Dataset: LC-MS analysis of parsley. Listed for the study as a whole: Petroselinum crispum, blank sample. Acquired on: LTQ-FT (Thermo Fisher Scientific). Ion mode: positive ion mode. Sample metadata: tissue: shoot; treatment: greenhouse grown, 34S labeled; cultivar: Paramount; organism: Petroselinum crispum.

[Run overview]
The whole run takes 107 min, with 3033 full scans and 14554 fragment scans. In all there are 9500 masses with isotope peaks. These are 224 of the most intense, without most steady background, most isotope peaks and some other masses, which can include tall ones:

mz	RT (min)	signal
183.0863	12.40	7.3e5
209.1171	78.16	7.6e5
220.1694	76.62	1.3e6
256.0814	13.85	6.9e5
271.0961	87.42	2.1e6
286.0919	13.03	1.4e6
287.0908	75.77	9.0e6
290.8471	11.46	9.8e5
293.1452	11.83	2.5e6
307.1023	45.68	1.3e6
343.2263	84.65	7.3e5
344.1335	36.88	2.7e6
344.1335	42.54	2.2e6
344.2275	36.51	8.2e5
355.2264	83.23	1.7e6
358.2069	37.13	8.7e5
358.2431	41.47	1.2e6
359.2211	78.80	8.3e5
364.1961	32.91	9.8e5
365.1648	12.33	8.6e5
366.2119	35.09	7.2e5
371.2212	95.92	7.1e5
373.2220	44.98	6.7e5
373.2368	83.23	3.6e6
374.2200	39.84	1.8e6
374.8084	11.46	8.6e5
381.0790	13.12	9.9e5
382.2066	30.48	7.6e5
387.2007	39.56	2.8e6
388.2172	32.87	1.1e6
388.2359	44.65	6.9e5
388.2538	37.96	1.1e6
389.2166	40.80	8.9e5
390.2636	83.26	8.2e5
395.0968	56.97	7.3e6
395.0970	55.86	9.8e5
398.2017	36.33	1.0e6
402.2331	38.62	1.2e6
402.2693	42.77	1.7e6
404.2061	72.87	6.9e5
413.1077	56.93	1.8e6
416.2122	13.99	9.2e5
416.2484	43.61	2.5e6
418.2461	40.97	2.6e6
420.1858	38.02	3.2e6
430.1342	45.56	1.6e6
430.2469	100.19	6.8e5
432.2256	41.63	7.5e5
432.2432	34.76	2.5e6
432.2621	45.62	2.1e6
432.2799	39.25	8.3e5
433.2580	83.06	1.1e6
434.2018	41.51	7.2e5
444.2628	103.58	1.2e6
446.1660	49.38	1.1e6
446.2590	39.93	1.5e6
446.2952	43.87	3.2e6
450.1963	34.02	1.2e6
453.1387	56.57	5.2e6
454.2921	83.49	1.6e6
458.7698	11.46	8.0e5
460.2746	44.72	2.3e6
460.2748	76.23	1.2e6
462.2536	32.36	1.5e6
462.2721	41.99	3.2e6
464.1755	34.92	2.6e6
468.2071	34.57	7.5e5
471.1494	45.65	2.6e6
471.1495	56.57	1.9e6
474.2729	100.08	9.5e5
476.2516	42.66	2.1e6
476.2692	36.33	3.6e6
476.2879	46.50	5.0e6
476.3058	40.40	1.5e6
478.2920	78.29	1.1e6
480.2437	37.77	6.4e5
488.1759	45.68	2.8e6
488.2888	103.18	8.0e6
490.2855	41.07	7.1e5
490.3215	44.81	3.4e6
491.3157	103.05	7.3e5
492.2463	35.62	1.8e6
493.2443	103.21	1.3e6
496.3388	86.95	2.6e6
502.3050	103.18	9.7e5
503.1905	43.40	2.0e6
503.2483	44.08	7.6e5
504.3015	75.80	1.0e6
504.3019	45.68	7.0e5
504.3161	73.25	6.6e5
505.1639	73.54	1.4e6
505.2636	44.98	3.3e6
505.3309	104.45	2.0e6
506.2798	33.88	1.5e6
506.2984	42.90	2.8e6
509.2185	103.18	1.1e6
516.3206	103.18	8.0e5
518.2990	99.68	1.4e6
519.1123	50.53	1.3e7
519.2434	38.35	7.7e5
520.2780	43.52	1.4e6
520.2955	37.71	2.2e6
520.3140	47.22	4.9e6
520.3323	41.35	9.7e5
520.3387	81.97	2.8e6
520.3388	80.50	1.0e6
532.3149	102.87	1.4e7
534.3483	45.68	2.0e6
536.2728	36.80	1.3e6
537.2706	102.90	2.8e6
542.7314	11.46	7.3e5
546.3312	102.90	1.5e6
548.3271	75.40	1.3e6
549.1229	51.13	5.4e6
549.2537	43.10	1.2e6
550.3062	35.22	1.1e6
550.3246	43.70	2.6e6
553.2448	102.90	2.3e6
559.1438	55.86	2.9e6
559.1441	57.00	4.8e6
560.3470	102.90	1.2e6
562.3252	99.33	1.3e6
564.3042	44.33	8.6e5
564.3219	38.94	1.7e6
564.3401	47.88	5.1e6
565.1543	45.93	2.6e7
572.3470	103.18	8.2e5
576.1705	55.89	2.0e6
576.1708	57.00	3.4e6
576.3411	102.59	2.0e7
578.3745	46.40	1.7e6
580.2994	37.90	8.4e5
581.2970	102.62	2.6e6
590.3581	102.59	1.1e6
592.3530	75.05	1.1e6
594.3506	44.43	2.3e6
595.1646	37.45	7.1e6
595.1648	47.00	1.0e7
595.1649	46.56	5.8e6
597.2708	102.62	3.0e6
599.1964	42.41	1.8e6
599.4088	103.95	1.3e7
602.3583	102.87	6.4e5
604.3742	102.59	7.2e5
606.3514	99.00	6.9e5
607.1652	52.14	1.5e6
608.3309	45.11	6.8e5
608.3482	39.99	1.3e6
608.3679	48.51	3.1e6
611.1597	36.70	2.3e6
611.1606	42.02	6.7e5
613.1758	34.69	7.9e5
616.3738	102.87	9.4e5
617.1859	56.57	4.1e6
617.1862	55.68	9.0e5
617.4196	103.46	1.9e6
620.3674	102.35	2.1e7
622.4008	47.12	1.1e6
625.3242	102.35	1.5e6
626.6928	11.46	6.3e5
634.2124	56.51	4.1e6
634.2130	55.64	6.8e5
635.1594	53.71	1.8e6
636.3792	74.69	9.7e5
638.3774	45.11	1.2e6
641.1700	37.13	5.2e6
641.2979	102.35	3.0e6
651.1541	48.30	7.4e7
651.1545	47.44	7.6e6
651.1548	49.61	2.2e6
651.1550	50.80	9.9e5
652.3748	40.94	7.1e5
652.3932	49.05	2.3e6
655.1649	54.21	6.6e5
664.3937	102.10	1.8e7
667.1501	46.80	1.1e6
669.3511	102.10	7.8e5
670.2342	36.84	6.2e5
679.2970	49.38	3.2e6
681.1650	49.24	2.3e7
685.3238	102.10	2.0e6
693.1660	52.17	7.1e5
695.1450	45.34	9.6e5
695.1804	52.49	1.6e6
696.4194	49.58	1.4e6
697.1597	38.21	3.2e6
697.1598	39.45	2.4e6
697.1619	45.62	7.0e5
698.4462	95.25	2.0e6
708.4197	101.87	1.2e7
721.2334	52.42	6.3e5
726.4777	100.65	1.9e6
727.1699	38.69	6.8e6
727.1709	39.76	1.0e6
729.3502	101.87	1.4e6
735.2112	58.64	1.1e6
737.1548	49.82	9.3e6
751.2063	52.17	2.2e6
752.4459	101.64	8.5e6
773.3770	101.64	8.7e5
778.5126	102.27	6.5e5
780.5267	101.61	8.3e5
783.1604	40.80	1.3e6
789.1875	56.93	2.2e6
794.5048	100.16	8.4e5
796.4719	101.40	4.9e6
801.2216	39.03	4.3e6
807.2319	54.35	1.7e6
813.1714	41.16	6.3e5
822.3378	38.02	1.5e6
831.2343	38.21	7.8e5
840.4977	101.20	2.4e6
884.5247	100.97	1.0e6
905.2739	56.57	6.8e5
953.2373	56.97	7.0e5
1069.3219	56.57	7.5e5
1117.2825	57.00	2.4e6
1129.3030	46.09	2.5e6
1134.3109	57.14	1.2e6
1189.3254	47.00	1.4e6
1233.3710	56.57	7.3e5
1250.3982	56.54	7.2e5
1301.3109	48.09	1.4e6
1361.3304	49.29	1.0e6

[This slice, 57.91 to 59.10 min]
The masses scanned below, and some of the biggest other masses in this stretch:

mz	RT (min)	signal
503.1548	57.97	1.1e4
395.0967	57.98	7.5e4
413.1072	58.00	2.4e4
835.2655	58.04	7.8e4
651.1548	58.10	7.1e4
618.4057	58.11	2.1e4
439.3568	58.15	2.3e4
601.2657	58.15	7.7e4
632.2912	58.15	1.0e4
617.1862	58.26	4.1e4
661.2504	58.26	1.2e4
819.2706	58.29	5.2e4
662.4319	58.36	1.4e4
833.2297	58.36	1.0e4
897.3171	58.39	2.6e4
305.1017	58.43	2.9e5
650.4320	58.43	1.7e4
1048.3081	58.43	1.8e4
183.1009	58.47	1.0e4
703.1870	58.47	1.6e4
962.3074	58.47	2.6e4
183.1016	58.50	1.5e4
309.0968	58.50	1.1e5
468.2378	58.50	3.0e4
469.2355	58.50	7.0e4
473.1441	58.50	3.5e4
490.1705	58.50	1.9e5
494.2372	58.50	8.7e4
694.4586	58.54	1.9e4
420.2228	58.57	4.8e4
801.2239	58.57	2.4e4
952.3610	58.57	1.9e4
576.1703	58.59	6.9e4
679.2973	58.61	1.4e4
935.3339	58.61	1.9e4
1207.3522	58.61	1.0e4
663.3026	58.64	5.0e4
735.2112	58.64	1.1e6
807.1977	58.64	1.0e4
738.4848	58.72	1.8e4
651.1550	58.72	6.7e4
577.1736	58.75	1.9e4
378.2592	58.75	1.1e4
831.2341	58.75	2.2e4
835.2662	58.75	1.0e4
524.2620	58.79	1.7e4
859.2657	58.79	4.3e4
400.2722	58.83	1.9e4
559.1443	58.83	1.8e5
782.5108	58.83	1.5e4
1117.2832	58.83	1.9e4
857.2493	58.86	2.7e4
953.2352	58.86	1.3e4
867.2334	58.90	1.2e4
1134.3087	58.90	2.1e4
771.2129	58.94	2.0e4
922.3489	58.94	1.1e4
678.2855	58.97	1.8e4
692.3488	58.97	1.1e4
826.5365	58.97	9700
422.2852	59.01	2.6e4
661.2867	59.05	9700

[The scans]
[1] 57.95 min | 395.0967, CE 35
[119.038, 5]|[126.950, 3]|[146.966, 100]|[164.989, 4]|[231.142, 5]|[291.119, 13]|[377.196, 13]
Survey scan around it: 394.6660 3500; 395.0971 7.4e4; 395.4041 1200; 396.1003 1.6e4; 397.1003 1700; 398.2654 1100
Composition C18H19O10+; not identified further. This scan alone may not settle the call. Some main peaks are unassigned, so the spectrum may be mixed.

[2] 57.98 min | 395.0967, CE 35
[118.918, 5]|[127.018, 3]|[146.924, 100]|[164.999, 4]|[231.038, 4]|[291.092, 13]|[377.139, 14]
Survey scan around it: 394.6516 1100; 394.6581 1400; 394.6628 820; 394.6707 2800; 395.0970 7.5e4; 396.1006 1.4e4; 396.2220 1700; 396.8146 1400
Composition C18H19O10+; not identified further. This scan alone may not settle the call. Some main peaks are unassigned, so the spectrum may be mixed.

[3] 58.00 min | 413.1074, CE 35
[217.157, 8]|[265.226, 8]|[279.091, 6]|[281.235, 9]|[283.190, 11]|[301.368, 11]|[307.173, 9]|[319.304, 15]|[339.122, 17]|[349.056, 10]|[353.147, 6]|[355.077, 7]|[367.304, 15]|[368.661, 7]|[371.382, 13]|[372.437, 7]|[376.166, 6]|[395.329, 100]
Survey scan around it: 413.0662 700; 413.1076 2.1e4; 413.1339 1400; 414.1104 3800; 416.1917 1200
Best ion formula, uncertain: C18H21O11+. Another ion of the same compound would help confirm this. Some main peaks are unassigned, so the spectrum may be mixed.

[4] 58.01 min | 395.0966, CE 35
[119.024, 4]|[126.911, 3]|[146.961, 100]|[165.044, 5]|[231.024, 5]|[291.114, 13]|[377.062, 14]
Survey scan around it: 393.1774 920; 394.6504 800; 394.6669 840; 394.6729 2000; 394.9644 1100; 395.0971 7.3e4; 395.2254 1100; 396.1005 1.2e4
Composition C18H19O10+; not identified further. This scan alone may not settle the call. Some main peaks are unassigned, so the spectrum may be mixed.

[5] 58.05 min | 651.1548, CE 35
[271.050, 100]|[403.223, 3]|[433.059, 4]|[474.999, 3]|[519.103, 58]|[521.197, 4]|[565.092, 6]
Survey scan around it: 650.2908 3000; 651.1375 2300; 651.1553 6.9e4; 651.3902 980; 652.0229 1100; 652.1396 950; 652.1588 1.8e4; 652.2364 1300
Composition C29H31O17+; not identified further. This scan alone may not settle the call. Some main peaks are unassigned, so the spectrum may be mixed.

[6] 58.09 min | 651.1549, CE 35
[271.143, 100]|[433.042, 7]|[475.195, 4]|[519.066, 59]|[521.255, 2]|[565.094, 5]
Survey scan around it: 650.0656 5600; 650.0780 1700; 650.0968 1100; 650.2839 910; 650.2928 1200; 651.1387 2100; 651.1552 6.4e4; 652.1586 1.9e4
Composition C29H31O17+; not identified further. This scan alone may not settle the call. Some main peaks are unassigned, so the spectrum may be mixed.

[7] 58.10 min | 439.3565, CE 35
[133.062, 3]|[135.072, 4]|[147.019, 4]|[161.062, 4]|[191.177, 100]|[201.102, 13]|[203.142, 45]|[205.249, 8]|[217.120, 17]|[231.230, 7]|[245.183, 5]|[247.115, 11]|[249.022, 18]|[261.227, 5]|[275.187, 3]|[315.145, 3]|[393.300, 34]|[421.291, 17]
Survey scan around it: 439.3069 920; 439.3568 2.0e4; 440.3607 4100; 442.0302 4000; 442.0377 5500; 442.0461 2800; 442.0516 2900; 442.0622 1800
Best ion formula, uncertain: C30H47O2+. This scan alone may not settle the call. Some main peaks are unassigned, so the spectrum may be mixed.

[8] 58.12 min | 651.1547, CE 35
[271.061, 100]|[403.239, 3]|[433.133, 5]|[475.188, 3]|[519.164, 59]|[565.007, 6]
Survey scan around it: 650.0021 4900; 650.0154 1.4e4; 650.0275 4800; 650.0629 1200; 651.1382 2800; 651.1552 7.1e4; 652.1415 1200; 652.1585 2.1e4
Composition C29H31O17+; not identified further. This scan alone may not settle the call. Confidence 0.98.
Peaks: 271.061: C15H11O5+; 433.133: C18H25O12+

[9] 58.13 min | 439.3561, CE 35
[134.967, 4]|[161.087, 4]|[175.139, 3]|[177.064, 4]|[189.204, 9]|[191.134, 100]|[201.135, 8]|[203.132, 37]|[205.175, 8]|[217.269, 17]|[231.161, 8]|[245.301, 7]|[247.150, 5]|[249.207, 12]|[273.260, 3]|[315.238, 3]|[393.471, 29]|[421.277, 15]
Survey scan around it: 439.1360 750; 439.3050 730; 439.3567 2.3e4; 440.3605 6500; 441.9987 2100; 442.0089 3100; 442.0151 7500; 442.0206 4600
Best ion formula, uncertain: C30H47O2+. This scan alone may not settle the call. Some main peaks are unassigned, so the spectrum may be mixed.

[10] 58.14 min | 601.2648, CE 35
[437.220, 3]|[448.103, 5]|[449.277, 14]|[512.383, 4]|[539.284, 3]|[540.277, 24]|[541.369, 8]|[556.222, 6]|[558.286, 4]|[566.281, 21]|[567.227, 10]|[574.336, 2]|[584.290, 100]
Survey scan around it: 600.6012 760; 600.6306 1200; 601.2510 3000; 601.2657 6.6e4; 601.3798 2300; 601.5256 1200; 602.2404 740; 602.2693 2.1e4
Composition C33H37N4O7+; not identified further. This scan alone may not settle the call. Some main peaks are unassigned, so the spectrum may be mixed.

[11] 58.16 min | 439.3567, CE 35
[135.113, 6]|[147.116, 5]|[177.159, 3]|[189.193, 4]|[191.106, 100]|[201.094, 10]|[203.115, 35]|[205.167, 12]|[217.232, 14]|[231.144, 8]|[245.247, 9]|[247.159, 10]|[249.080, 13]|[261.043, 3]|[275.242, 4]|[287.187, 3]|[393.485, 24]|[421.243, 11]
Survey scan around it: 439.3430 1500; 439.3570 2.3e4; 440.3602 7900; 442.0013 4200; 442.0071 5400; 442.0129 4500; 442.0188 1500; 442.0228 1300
Best ion formula, uncertain: C30H47O2+. Some main peaks are unassigned, so the spectrum may be mixed.

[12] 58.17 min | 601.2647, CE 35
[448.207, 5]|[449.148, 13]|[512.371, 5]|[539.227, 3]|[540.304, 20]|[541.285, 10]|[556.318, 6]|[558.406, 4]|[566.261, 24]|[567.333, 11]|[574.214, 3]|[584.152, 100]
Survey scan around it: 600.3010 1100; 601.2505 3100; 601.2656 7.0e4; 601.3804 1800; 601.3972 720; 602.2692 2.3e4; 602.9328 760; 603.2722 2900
Composition C33H37N4O7+; not identified further. This scan alone may not settle the call. Some main peaks are unassigned, so the spectrum may be mixed.

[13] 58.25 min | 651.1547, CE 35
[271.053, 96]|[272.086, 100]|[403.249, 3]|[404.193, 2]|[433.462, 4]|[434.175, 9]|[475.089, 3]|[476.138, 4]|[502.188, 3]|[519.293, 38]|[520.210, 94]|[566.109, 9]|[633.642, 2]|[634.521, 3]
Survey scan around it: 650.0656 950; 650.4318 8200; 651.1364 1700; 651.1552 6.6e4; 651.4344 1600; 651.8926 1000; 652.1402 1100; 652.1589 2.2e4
Composition C29H31O17+; not identified further. This scan alone may not settle the call. Some main peaks are unassigned, so the spectrum may be mixed.

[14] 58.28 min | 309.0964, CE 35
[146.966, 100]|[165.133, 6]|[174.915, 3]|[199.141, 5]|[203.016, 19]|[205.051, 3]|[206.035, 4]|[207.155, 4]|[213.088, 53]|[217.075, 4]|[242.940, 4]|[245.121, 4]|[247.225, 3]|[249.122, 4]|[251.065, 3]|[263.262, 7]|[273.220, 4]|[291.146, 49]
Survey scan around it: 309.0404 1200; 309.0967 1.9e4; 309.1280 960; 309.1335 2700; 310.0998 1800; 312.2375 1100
Best ion formula, uncertain: C15H17O7+. This scan alone may not settle the call. Some main peaks are unassigned, so the spectrum may be mixed.

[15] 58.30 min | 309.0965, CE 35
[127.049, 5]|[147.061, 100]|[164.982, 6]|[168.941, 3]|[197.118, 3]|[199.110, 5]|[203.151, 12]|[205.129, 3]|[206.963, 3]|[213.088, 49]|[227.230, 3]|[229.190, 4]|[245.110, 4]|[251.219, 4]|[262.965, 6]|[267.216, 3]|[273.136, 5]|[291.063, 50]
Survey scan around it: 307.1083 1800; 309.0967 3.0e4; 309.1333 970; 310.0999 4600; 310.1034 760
Best ion formula, uncertain: C15H17O7+. This scan alone may not settle the call. Some main peaks are unassigned, so the spectrum may be mixed.

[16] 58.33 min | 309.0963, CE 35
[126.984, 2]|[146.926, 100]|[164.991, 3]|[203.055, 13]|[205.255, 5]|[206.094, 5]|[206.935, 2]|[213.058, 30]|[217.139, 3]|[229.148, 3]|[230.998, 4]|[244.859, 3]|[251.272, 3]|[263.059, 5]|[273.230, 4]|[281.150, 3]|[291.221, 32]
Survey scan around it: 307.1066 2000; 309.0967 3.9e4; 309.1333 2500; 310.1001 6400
Best ion formula, uncertain: C15H17O7+. This scan alone may not settle the call. Some main peaks are unassigned, so the spectrum may be mixed.

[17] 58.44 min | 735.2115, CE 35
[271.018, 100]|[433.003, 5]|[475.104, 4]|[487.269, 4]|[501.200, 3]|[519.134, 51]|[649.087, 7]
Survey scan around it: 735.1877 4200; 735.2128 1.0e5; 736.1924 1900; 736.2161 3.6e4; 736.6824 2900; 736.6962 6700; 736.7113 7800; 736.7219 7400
Candidate ion formulas, none certain: C28H40N4O17P+, score 0.11.

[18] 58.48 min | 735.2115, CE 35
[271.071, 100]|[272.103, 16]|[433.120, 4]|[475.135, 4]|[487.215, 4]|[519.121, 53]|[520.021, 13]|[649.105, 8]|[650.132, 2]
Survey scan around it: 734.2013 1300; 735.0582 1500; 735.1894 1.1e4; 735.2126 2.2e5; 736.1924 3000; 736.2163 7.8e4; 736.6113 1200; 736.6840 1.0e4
Candidate ion formulas, none certain: C28H40N4O17P+, score 0.12.

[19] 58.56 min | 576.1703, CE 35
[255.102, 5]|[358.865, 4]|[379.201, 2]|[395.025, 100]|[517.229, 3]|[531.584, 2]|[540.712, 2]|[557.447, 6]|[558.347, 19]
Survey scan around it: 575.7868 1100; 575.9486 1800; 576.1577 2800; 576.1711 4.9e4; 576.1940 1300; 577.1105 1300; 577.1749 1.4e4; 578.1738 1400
Candidate ion formulas, none certain: C27H30NO13+, score 0.33.

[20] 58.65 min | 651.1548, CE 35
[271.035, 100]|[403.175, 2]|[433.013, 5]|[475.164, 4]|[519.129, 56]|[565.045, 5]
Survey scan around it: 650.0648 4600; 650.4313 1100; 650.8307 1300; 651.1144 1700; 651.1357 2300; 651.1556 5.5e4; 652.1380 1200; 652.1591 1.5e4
Composition C29H31O17+; not identified further. This scan alone may not settle the call. Some main peaks are unassigned, so the spectrum may be mixed.

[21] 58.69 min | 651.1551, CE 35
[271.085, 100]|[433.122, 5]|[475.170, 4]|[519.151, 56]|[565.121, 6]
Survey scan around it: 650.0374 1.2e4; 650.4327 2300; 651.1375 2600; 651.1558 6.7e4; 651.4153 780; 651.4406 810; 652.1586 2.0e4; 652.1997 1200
Composition C29H31O17+; not identified further. This scan alone may not settle the call. Some main peaks are unassigned, so the spectrum may be mixed.

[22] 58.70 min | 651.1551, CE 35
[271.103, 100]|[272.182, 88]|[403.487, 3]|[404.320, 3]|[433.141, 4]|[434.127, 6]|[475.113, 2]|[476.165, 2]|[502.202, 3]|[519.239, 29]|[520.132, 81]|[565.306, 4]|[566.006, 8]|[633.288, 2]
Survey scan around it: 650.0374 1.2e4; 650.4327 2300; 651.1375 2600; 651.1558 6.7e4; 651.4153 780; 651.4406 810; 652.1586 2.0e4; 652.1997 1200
Composition C29H31O17+; not identified further. This scan alone may not settle the call.

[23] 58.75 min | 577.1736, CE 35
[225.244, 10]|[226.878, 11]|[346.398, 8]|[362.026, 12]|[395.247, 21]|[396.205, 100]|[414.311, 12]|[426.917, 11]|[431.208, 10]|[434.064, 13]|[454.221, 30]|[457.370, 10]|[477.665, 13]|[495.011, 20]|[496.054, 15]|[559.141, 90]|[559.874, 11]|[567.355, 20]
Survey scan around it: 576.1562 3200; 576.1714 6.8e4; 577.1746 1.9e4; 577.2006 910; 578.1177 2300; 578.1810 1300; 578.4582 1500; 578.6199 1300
Candidate ion formulas, none certain: C30H32F2KN2O3S+, score 0.09.

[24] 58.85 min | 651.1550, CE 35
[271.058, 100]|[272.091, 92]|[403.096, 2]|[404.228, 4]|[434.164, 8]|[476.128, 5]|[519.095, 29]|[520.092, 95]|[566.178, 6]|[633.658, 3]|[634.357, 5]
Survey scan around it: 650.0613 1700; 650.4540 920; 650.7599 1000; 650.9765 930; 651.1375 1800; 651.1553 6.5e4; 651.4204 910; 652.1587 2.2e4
Composition C29H31O17+; not identified further. This scan alone may not settle the call.

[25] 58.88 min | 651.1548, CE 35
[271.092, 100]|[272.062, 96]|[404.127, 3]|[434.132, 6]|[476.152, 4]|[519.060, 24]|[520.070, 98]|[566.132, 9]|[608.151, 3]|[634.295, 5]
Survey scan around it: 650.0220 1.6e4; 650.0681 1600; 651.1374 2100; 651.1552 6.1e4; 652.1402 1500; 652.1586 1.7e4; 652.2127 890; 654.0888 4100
Composition C29H31O17+; not identified further. This scan alone may not settle the call. Confidence 0.98.
Peaks: 519.060: C19H19O17+; 520.070: C19H20O17+•

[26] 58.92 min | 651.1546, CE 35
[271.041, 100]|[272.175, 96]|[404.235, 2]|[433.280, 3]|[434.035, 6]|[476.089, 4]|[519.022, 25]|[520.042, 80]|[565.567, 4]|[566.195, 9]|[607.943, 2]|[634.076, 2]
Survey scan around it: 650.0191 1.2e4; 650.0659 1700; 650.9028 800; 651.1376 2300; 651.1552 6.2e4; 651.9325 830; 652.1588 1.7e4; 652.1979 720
Composition C29H31O17+; not identified further. This scan alone may not settle the call.

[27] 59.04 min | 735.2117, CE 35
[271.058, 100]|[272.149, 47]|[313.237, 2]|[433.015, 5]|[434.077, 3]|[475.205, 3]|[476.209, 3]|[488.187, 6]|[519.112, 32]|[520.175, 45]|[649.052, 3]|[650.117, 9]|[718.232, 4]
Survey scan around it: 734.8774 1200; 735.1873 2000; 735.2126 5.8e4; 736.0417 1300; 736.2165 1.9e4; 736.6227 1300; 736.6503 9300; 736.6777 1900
Candidate ion formulas, none certain: C28H40N4O17P+, score 0.13.

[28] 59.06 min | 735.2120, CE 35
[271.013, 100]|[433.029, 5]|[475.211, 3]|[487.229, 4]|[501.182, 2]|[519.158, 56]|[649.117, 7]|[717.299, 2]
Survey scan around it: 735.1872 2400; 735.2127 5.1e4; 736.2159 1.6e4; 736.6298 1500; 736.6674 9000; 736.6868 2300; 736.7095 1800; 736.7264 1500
Candidate ion formulas, none certain: C28H40N4O17P+, score 0.18.

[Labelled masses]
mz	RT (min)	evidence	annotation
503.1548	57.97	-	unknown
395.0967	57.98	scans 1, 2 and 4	probably C18H19O10+ (the spectrum may be mixed)
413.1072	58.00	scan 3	tentatively C18H21O11+ (the spectrum may be mixed)
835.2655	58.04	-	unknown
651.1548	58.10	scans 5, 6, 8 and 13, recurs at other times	probably C29H31O17+ (the spectrum may be mixed) (perhaps background, or a peak's tail)
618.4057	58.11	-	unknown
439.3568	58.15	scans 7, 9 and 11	tentatively C30H47O2+ (the spectrum may be mixed)
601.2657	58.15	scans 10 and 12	probably C33H37N4O7+ (the spectrum may be mixed)
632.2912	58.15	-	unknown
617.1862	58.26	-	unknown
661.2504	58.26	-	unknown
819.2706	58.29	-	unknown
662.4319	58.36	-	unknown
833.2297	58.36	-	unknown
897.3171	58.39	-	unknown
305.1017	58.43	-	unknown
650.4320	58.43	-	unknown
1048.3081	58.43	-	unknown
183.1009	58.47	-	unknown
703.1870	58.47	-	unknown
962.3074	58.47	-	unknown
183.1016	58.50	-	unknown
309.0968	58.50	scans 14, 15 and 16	tentatively C15H17O7+ (the spectrum may be mixed)
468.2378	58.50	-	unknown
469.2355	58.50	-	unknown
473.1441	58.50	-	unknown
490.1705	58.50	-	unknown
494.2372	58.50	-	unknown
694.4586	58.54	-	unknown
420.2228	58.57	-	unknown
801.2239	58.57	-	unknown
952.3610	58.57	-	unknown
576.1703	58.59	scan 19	unknown
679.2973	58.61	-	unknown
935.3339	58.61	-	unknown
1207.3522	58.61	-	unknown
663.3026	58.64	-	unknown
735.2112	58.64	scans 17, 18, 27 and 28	unknown
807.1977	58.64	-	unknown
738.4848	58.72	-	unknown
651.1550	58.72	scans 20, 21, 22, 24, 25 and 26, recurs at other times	probably C29H31O17+ (the spectrum may be mixed) (perhaps background, or a peak's tail)
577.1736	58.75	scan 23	unknown
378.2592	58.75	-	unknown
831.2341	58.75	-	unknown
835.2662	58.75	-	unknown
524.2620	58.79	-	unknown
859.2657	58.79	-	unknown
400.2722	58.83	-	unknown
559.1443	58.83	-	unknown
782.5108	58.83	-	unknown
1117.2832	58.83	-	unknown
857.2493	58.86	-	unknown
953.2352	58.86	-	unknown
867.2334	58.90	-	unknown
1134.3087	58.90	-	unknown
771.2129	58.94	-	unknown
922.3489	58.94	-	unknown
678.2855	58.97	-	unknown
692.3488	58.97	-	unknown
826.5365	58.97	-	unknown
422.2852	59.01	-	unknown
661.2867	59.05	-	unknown